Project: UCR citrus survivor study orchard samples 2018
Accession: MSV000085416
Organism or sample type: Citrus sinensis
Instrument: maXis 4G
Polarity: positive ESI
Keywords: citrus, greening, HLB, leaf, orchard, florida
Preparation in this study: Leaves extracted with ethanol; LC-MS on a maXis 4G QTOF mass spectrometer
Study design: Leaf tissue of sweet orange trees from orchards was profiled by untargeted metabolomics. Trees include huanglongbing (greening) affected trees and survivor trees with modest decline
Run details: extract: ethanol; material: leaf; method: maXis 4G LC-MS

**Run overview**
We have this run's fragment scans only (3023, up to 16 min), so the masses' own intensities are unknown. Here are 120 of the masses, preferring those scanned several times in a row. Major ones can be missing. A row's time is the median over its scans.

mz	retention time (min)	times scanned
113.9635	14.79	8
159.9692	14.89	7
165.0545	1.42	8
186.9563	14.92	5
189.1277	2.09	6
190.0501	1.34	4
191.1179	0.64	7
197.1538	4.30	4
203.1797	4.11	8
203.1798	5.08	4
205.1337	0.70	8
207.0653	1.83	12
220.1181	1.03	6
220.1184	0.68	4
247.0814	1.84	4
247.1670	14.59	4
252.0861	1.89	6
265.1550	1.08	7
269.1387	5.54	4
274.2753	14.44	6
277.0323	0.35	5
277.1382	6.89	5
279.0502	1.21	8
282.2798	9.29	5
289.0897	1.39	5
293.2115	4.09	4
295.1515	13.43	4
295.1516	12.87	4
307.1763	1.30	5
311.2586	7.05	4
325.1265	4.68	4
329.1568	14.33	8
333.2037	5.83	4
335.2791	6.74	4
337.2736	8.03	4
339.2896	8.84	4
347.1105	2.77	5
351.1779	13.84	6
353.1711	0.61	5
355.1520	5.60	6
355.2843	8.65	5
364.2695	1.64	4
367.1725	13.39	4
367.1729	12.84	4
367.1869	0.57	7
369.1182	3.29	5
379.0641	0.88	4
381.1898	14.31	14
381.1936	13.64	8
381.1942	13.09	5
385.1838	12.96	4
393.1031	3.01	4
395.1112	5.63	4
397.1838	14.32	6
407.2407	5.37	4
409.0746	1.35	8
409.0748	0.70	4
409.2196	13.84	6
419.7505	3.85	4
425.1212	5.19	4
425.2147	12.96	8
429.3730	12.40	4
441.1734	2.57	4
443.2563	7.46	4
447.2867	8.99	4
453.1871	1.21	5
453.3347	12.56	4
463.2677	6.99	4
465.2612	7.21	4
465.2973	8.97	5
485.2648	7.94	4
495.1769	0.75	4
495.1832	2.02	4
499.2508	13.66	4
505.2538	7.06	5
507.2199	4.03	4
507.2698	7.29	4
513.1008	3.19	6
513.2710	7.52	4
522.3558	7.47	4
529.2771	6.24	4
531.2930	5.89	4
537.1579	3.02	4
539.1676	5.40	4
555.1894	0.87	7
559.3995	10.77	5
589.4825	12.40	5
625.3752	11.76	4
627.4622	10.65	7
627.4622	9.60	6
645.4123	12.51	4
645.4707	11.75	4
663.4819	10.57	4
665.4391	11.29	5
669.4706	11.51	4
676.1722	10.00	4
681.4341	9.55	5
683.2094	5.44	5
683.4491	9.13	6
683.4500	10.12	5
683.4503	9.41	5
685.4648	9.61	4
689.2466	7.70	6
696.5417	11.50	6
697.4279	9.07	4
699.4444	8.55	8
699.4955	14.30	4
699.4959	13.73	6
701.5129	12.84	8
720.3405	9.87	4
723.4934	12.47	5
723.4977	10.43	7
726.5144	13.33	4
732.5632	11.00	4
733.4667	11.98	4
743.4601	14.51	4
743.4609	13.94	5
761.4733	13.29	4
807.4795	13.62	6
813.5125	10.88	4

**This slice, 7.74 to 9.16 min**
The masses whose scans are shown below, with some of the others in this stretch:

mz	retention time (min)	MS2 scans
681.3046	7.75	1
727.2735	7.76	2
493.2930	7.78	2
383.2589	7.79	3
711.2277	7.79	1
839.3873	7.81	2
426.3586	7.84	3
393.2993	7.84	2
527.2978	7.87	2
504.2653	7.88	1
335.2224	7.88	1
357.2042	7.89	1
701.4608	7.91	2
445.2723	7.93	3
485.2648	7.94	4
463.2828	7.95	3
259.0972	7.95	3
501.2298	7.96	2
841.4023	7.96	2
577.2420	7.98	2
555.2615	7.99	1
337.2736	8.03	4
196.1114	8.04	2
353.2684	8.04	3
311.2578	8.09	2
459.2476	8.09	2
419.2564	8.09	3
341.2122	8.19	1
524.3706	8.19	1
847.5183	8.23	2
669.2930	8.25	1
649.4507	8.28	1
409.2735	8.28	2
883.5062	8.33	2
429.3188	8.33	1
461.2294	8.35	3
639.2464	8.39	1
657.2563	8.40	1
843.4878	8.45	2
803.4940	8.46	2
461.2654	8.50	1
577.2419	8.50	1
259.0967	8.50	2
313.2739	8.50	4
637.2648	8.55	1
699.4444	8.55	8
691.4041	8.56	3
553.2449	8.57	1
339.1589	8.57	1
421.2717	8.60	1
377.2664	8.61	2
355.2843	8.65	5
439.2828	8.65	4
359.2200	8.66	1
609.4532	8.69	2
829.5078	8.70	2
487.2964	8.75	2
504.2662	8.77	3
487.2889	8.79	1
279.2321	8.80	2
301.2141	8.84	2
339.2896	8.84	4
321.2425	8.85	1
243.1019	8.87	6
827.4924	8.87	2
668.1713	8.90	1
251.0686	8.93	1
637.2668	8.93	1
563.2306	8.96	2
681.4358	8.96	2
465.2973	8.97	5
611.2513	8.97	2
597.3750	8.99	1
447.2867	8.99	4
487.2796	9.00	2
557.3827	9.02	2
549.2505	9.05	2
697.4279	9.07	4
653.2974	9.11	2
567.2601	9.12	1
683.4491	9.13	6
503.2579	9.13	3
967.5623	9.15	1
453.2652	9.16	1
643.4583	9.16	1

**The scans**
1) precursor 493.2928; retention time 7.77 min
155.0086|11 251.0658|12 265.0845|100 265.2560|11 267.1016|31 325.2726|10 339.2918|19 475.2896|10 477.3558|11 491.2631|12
Ion formula probably C29H42NaO5+.

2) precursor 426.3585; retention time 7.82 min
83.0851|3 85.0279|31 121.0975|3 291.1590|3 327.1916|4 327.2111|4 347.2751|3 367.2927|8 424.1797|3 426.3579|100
Ion formula probably C25H48NO4+. Confidence 0.59.
Peak assignments: m/z 83.0851 C6H11+; m/z 85.0279 C4H5O2+; m/z 426.3579 precursor

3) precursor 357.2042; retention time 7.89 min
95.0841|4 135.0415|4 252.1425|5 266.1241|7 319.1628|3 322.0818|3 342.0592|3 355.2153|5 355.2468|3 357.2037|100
Ion formula probably C20H30NaO4+. Another ion of the same compound would help confirm this.

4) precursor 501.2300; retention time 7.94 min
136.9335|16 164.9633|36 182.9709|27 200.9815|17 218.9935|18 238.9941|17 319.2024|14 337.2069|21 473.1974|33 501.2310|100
Mass differences fit C2H4 to 473.1974.

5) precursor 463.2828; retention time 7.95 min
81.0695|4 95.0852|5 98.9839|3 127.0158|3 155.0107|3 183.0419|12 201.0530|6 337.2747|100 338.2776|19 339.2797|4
Tentatively CCCCCC=CCC=CCCCCCCCC(=O)OCC(O)COP(=O)(O)OCC or a related isomer (C23H43O7P, [M+H]+). Confidence 0.52. Likely class: Glycerophospholipids.
Structure candidates for C23H43O7P [M+H]+, most likely first: CCCCCC=CCC=CCCCCCCCC(=O)OCC(O)COP(=O)(O)OCC: 0.41; CCCCCC=CCC=CCCCCCCCC(=O)OC(CO)COP(=O)(O)OCC (in silico): 0.05; none of these: 0.54
Peak assignments: m/z 95.0852 C7H11+; m/z 183.0419 C5H12O5P+; m/z 201.0530 C5H14O6P+; m/z 337.2747 C21H37O3+

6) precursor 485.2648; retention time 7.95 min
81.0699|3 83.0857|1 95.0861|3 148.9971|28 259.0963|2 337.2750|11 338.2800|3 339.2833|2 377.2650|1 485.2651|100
Appears at about the same time as scan 5, and the two masses fit one molecule, C23H43O7P, as [M+H]+ there and [M+Na]+ here. Tentatively CCCCCC=CCC=CCCCCCCCC(=O)OCC(O)COP(=O)(O)OCC or a related isomer (C23H43O7P, [M+Na]+). Confidence 0.52. Likely class: Glycerophospholipids.
Structure candidates for C23H43O7P [M+Na]+, most likely first: CCCCCC=CCC=CCCCCCCCC(=O)OCC(O)COP(=O)(O)OCC: 0.35; CCCCCC=CCC=CCCCCCCCC(=O)OCC(O)COP(=O)(OC)OC (in silico): 0.07; none of these: 0.58
Peak assignments: m/z 81.0699 C6H9+; m/z 83.0857 C6H11+; m/z 95.0861 C7H11+; m/z 148.9971 C2H7NaO4P+; m/z 337.2750 C21H37O3+; m/z 377.2650 C21H38NaO4+

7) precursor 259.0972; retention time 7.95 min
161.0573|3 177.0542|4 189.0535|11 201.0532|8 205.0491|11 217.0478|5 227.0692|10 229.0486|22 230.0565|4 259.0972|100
C15H15O4+; most likely C15H14O4 as [M+H]+. No structure assigned. Confidence 0.89.
Structure candidates for C15H14O4 [M+H]+, most likely first: Xanthoxyletin, COc1c2c(cc3oc(=O)ccc13)OC(C)(C)C=C2: 0.24; 5-Methoxyseselin, COc1cc2c(c3oc(=O)ccc13)C=CC(C)(C)O2: 0.07; none of these: 0.69
Peak assignments: m/z 177.0542 C10H9O3+ (loss of C5H6O); m/z 205.0491 C11H9O4+ (loss of C4H6); m/z 227.0692 C14H11O3+ (loss of CH4O); m/z 229.0486 C13H9O4+ (loss of C2H6); m/z 230.0565 C13H10O4+•; m/z 259.0972 precursor

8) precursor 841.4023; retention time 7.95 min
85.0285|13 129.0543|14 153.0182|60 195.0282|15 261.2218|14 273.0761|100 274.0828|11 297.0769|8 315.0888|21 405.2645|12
Ion formula probably C45H61O15+. Confidence 0.71.
Peak assignments: m/z 85.0285 C4H5O2+; m/z 129.0543 C6H9O3+; m/z 153.0182 C7H5O4+; m/z 195.0282 C9H7O5+; m/z 261.2218 C18H29O+; m/z 273.0761 C15H13O5+; m/z 274.0828 C15H14O5+•; m/z 405.2645 C24H37O5+

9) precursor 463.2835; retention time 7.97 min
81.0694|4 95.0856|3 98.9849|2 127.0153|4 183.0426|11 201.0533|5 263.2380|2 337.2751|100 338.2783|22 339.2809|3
The ion is C23H44O7P+.

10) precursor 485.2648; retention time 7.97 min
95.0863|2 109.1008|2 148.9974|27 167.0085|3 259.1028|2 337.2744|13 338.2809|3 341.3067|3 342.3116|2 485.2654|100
Appears at about the same time as scan 5, and the two masses fit one molecule, C23H43O7P, as [M+H]+ there and [M+Na]+ here. That would make the ion C23H43NaO7P+.
Structure candidates for C23H43O7P [M+Na]+, most likely first: CCCCCC=CCC=CCCCCCCCC(=O)OCC(O)COP(=O)(O)OCC: 0.23; CCCCCC=CCC=CCCCCCCCC(=O)OCC(O)COP(=O)(OC)OC (in silico): 0.07; none of these: 0.70
Peak assignments: m/z 95.0863 C7H11+; m/z 109.1008 C8H13+; m/z 148.9974 C2H7NaO4P+; m/z 167.0085 C2H9NaO5P+; m/z 337.2744 C21H37O3+; m/z 485.2654 precursor

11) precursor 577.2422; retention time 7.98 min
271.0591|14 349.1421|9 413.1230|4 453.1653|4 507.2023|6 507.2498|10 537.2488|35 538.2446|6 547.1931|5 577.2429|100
Unknown.

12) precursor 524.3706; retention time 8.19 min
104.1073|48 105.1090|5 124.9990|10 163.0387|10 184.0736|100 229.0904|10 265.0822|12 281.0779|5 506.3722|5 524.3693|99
lysophosphatidylcholine; LPC 18:0; C26H54NO7P; [M+H]+. Branching and the place of the chain on the backbone are not determined.
Peak assignments: m/z 104.1073 C5H14NO+; m/z 124.9990 C2H6O4P+; m/z 163.0387 C9H7O3+; m/z 184.0736 C5H15NO4P+; m/z 281.0779 C10H18O7P+; m/z 524.3693 precursor

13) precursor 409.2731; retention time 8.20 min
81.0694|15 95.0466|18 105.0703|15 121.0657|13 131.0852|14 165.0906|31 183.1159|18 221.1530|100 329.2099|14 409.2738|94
The ion is C27H37O3+. Confidence 0.93.
Peak assignments: m/z 81.0694 C6H9+; m/z 105.0703 C8H9+; m/z 121.0657 C8H9O+; m/z 131.0852 C10H11+; m/z 165.0906 C10H13O2+; m/z 183.1159 C14H15+; m/z 221.1530 C14H21O2+; m/z 329.2099 C21H29O3+ (loss of C6H8); m/z 409.2738 precursor

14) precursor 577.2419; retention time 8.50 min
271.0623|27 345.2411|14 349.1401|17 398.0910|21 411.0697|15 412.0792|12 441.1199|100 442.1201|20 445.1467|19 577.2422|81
Ion formula probably C31H38NaO9+. This scan alone may not settle the call.

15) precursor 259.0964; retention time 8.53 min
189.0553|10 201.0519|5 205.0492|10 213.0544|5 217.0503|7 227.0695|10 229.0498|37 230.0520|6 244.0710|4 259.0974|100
C15H15O4+; most likely C15H14O4 as [M+H]+. No structure assigned. Confidence 0.89.
Structure candidates for C15H14O4 [M+H]+, most likely first: Xanthoxyletin, COc1c2c(cc3oc(=O)ccc13)OC(C)(C)C=C2: 0.24; 5-Methoxyseselin, COc1cc2c(c3oc(=O)ccc13)C=CC(C)(C)O2: 0.07; none of these: 0.69
Peak assignments: m/z 189.0553 C11H9O3+ (loss of C4H6O); m/z 205.0492 C11H9O4+ (loss of C4H6); m/z 213.0544 C13H9O3+ (loss of C2H6O); m/z 217.0503 C12H9O4+ (loss of C3H6); m/z 227.0695 C14H11O3+ (loss of CH4O); m/z 229.0498 C13H9O4+ (loss of C2H6); m/z 259.0974 precursor

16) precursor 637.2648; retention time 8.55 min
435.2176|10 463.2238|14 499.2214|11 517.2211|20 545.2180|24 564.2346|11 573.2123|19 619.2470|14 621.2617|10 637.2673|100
Ion formula probably C36H37N4O7+. Confidence 0.68. Likely class: Tetrapyrroles and derivatives.
Peak assignments: m/z 463.2238 C27H31N2O5+; m/z 499.2214 C30H31N2O5+; m/z 545.2180 C33H29N4O4+ (loss of C3H8O3); m/z 564.2346 C33H32N4O5+•; m/z 573.2123 C34H29N4O5+; m/z 637.2673 precursor

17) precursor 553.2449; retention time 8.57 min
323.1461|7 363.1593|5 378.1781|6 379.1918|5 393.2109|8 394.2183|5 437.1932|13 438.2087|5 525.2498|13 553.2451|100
Mass differences fit CO to 525.2498.

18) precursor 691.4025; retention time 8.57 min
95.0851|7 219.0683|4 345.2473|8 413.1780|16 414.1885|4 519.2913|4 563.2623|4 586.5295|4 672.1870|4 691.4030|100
Ion formula probably C36H60NaO11+. This scan alone may not settle the call.

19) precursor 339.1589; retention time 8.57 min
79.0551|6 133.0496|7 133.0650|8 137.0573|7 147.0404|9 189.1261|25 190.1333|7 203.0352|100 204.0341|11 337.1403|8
C21H23O4+; most likely C21H22O4 as [M+H]+. No structure assigned.

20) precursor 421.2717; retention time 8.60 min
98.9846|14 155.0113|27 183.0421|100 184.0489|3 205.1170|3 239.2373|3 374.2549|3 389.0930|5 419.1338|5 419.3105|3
Ion formula probably C21H42O6P+. This scan alone may not settle the call. Confidence 0.79.
Structure candidates for C21H41O6P [M+H]+, most likely first: CCCCCCCCCCCCCCCC(=O)OC=CCOP(=O)(O)OCC: 0.15; CCCCCCCC=CCCCCCCCCC1OCC(COP(=O)(O)O)O1: 0.09; CPA(18:0/0:0), CCCCCCCCCCCCCCCCCC(=O)OCC1COP(=O)(O)O1: 0.08; CCCCCCCCC=CCCCCCCCC1OCC(COP(=O)(O)O)O1: 0.05; none of these: 0.63
Peak assignments: m/z 98.9846 H4O4P+; m/z 155.0113 C3H8O5P+; m/z 183.0421 C5H12O5P+

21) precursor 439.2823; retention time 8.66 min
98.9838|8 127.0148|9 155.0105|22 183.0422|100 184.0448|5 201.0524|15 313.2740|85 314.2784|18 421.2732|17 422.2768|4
Tentatively CCCCCCCCCCCCCCCC(=O)OCC(O)COP(=O)(O)OCC or a related isomer (C21H43O7P, [M+H]+). Confidence 0.67. Likely class: Glycerophospholipids.
Peak assignments: m/z 98.9838 H4O4P+; m/z 127.0148 C2H8O4P+; m/z 155.0105 C3H8O5P+; m/z 183.0422 C5H12O5P+; m/z 201.0524 C5H14O6P+; m/z 313.2740 C19H37O3+

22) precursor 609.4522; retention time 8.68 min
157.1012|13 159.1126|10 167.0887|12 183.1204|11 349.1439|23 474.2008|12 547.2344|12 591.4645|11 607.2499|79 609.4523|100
Ion formula probably C39H61O5+. This scan alone may not settle the call. Some main peaks are unassigned, so the spectrum may be mixed.

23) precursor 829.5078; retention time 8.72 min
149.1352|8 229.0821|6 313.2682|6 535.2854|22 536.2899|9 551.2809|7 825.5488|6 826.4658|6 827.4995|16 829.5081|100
Ion formula probably C45H74NaO12+. This scan alone may not settle the call.

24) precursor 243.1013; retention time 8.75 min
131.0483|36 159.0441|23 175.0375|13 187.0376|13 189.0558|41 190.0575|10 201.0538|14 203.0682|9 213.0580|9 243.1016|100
The ion is C15H15O3+. This scan alone may not settle the call.

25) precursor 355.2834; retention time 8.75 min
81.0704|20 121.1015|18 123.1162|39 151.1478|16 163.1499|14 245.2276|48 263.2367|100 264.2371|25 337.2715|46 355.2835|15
Probably MG 18:2, C21H38O4, as [M+H]+. This scan alone may not settle the call. Confidence 0.83.
Peak assignments: m/z 81.0704 C6H9+; m/z 121.1015 C9H13+; m/z 123.1162 C9H15+; m/z 151.1478 C11H19+; m/z 263.2367 C18H31O+ (loss of C3H8O3); m/z 355.2835 precursor

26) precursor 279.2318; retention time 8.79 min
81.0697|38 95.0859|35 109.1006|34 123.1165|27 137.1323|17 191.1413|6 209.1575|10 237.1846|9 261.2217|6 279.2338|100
Mass differences fit H2O to 261.2217, C3H6 to 237.1846. Formula candidates: C18H31O2+ 0.93. Under C18H31O2+: fragments: 261.2217 C18H29O+, 237.1846 C15H25O2+, 137.1323 C10H17+, 123.1165 C9H15+, 109.1006 C8H13+, 95.0859 C7H11+, 81.0697 C6H9+.

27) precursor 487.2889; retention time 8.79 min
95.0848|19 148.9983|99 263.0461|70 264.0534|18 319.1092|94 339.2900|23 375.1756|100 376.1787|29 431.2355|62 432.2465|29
Unassigned.

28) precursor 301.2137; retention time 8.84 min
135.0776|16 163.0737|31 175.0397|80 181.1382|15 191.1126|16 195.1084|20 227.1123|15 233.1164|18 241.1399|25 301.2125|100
The ion is C18H30NaO2+. Another ion of the same compound would help confirm this. Some main peaks are unassigned, so the spectrum may be mixed.

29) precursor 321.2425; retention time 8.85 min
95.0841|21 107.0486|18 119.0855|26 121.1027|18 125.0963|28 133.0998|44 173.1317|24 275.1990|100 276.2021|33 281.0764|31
The ion is C20H33O3+.

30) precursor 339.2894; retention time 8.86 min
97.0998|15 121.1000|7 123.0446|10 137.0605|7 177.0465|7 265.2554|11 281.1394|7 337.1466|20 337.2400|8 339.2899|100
The ion is C21H39O3+. This scan alone may not settle the call.

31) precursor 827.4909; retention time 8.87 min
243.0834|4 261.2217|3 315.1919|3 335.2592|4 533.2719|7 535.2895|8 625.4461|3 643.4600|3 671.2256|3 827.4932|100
Ion formula probably C45H72NaO12+. This scan alone may not settle the call. Confidence 0.89.
Peak assignments: m/z 243.0834 C9H16NaO6+; m/z 261.2217 C18H29O+; m/z 315.1919 C18H28NaO3+; m/z 335.2592 C21H35O3+; m/z 533.2719 C27H42NaO9+; m/z 827.4932 precursor

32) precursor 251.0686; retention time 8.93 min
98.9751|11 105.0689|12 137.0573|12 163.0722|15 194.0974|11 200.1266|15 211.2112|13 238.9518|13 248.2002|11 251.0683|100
Ion formula probably C14H12NaO3+. This scan alone may not settle the call.

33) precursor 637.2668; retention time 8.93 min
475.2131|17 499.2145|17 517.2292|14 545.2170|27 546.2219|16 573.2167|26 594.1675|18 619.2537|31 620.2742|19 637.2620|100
Ion formula probably C36H37N4O7+. This scan alone may not settle the call. Confidence 0.80.
Peak assignments: m/z 475.2131 C30H27N4O2+; m/z 545.2170 C33H29N4O4+ (loss of C3H8O3); m/z 546.2219 C30H32N3O7+ (loss of C6H5N); m/z 619.2537 C36H35N4O6+ (loss of H2O); m/z 637.2620 precursor

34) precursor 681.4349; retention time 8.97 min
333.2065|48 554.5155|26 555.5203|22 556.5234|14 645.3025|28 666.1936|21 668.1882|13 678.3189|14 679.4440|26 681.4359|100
Ion formula probably C39H62NaO8+. This scan alone may not settle the call.

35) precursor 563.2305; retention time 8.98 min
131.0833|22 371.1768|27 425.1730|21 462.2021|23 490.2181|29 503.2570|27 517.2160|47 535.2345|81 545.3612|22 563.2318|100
Ion formula probably C33H31N4O5+. This scan alone may not settle the call.

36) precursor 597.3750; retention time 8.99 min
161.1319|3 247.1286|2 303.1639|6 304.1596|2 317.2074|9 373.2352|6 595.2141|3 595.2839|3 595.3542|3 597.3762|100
Ion formula probably C34H54NaO7+. This scan alone may not settle the call.

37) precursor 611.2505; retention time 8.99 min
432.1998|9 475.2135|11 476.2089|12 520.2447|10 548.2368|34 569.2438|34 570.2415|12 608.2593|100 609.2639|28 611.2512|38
Ion formula probably C34H35N4O7+.

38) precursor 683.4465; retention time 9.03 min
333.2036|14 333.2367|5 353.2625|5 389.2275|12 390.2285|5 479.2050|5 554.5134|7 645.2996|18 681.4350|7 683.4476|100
Ion formula probably C39H64NaO8+. This scan alone may not settle the call.

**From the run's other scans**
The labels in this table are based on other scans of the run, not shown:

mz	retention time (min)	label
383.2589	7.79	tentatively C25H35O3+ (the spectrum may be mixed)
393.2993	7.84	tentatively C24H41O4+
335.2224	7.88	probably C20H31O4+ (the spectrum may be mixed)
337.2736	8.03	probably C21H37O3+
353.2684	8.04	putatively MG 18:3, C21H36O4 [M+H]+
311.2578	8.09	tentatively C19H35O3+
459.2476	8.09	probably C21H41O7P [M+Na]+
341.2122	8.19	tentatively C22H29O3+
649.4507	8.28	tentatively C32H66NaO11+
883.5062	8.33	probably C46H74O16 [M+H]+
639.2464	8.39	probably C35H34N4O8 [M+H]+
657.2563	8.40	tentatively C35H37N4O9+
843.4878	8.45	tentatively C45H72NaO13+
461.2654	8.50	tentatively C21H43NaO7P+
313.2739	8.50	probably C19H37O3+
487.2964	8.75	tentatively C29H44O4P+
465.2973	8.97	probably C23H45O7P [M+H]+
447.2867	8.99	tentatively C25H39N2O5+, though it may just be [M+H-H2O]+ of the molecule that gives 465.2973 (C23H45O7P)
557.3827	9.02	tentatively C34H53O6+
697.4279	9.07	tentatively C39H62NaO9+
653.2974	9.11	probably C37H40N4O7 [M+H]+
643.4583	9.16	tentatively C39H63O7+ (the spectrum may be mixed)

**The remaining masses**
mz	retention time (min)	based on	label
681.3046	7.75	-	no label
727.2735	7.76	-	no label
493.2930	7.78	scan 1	tentatively C29H42NaO5+
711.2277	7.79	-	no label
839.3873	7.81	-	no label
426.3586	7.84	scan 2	tentatively C25H48NO4+
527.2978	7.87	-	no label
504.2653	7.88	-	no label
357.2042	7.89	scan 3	tentatively C20H30NaO4+
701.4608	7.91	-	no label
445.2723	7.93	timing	probably [M+H-H2O]+ of the molecule that gives 463.2828 (tentatively CCCCCC=CCC=CCCCCCCCC(=O)OCC(O)COP(=O)(O)OCC or an isomer)
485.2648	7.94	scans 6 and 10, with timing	probably [M+Na]+ of the molecule that gives 463.2828 (tentatively CCCCCC=CCC=CCCCCCCCC(=O)OCC(O)COP(=O)(O)OCC or an isomer)
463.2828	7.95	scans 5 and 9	tentatively CCCCCC=CCC=CCCCCCCCC(=O)OCC(O)COP(=O)(O)OCC or an isomer, C23H43O7P [M+H]+
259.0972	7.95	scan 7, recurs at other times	probably C15H14O4 [M+H]+ (perhaps background, or a peak's tail)
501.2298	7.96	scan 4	no label
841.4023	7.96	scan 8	tentatively C45H61O15+
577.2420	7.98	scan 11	no label
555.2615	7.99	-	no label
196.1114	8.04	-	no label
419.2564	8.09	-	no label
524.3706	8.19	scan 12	LPC 18:0, C26H54NO7P [M+H]+
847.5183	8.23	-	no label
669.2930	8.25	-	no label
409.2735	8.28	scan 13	C27H37O3+
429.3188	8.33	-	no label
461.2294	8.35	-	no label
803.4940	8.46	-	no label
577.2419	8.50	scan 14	tentatively C31H38NaO9+
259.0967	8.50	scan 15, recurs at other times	probably C15H14O4 [M+H]+ (perhaps background, or a peak's tail)
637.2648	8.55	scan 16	tentatively C36H37N4O7+
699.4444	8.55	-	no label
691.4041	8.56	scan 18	tentatively C36H60NaO11+
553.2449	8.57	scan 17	no label
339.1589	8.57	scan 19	probably C21H22O4 [M+H]+
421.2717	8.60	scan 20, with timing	probably [M+H-H2O]+ of the molecule that gives 439.2828 (tentatively CCCCCCCCCCCCCCCC(=O)OCC(O)COP(=O)(O)OCC or an isomer)
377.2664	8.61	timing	probably [M+Na]+ of the molecule that gives 355.2843 (likely MG 18:2)
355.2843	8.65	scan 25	likely MG 18:2, C21H38O4 [M+H]+
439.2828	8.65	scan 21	tentatively CCCCCCCCCCCCCCCC(=O)OCC(O)COP(=O)(O)OCC or an isomer, C21H43O7P [M+H]+
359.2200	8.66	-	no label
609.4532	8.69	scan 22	tentatively C39H61O5+ (the spectrum may be mixed)
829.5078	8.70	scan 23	tentatively C45H74NaO12+
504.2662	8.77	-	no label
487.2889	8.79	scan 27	no label
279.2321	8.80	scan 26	no label
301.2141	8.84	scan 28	probably C18H30NaO2+ (the spectrum may be mixed)
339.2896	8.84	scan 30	probably C21H39O3+
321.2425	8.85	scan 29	probably C20H33O3+
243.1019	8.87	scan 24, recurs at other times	probably C15H15O3+ (perhaps background, or a peak's tail)
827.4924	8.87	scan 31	tentatively C45H72NaO12+
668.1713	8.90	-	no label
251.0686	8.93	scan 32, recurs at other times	tentatively C14H12NaO3+ (perhaps background, or a peak's tail)
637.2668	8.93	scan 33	tentatively C36H37N4O7+
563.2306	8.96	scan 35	tentatively C33H31N4O5+
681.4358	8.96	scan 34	tentatively C39H62NaO8+
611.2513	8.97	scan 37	tentatively C34H35N4O7+
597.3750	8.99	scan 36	tentatively C34H54NaO7+
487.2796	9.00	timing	probably [M+Na]+ of the molecule that gives 465.2973 (C23H45O7P)
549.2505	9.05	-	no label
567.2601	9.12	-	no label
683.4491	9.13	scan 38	tentatively C39H64NaO8+
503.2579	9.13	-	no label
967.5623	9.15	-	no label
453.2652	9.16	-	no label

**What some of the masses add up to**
- At 7.95 min, 3 masses probably come from one molecule, tentatively CCCCCC=CCC=CCCCCCCCC(=O)OCC(O)COP(=O)(O)OCC or an isomer (C23H43O7P): 463.2828 [M+H]+, 485.2648 [M+Na]+ and 445.2723 [M+H-H2O]+.
- At 8.65 min, 2 masses probably come from one molecule, likely MG 18:2 (C21H38O4): 355.2843 [M+H]+ and 377.2664 [M+Na]+.
- At 8.65 min, 2 masses probably come from one molecule, tentatively CCCCCCCCCCCCCCCC(=O)OCC(O)COP(=O)(O)OCC or an isomer (C21H43O7P): 439.2828 [M+H]+ and 421.2717 [M+H-H2O]+.
- At 8.97 min, 2 masses probably come from one molecule, C23H45O7P: 465.2973 [M+H]+ and 487.2796 [M+Na]+.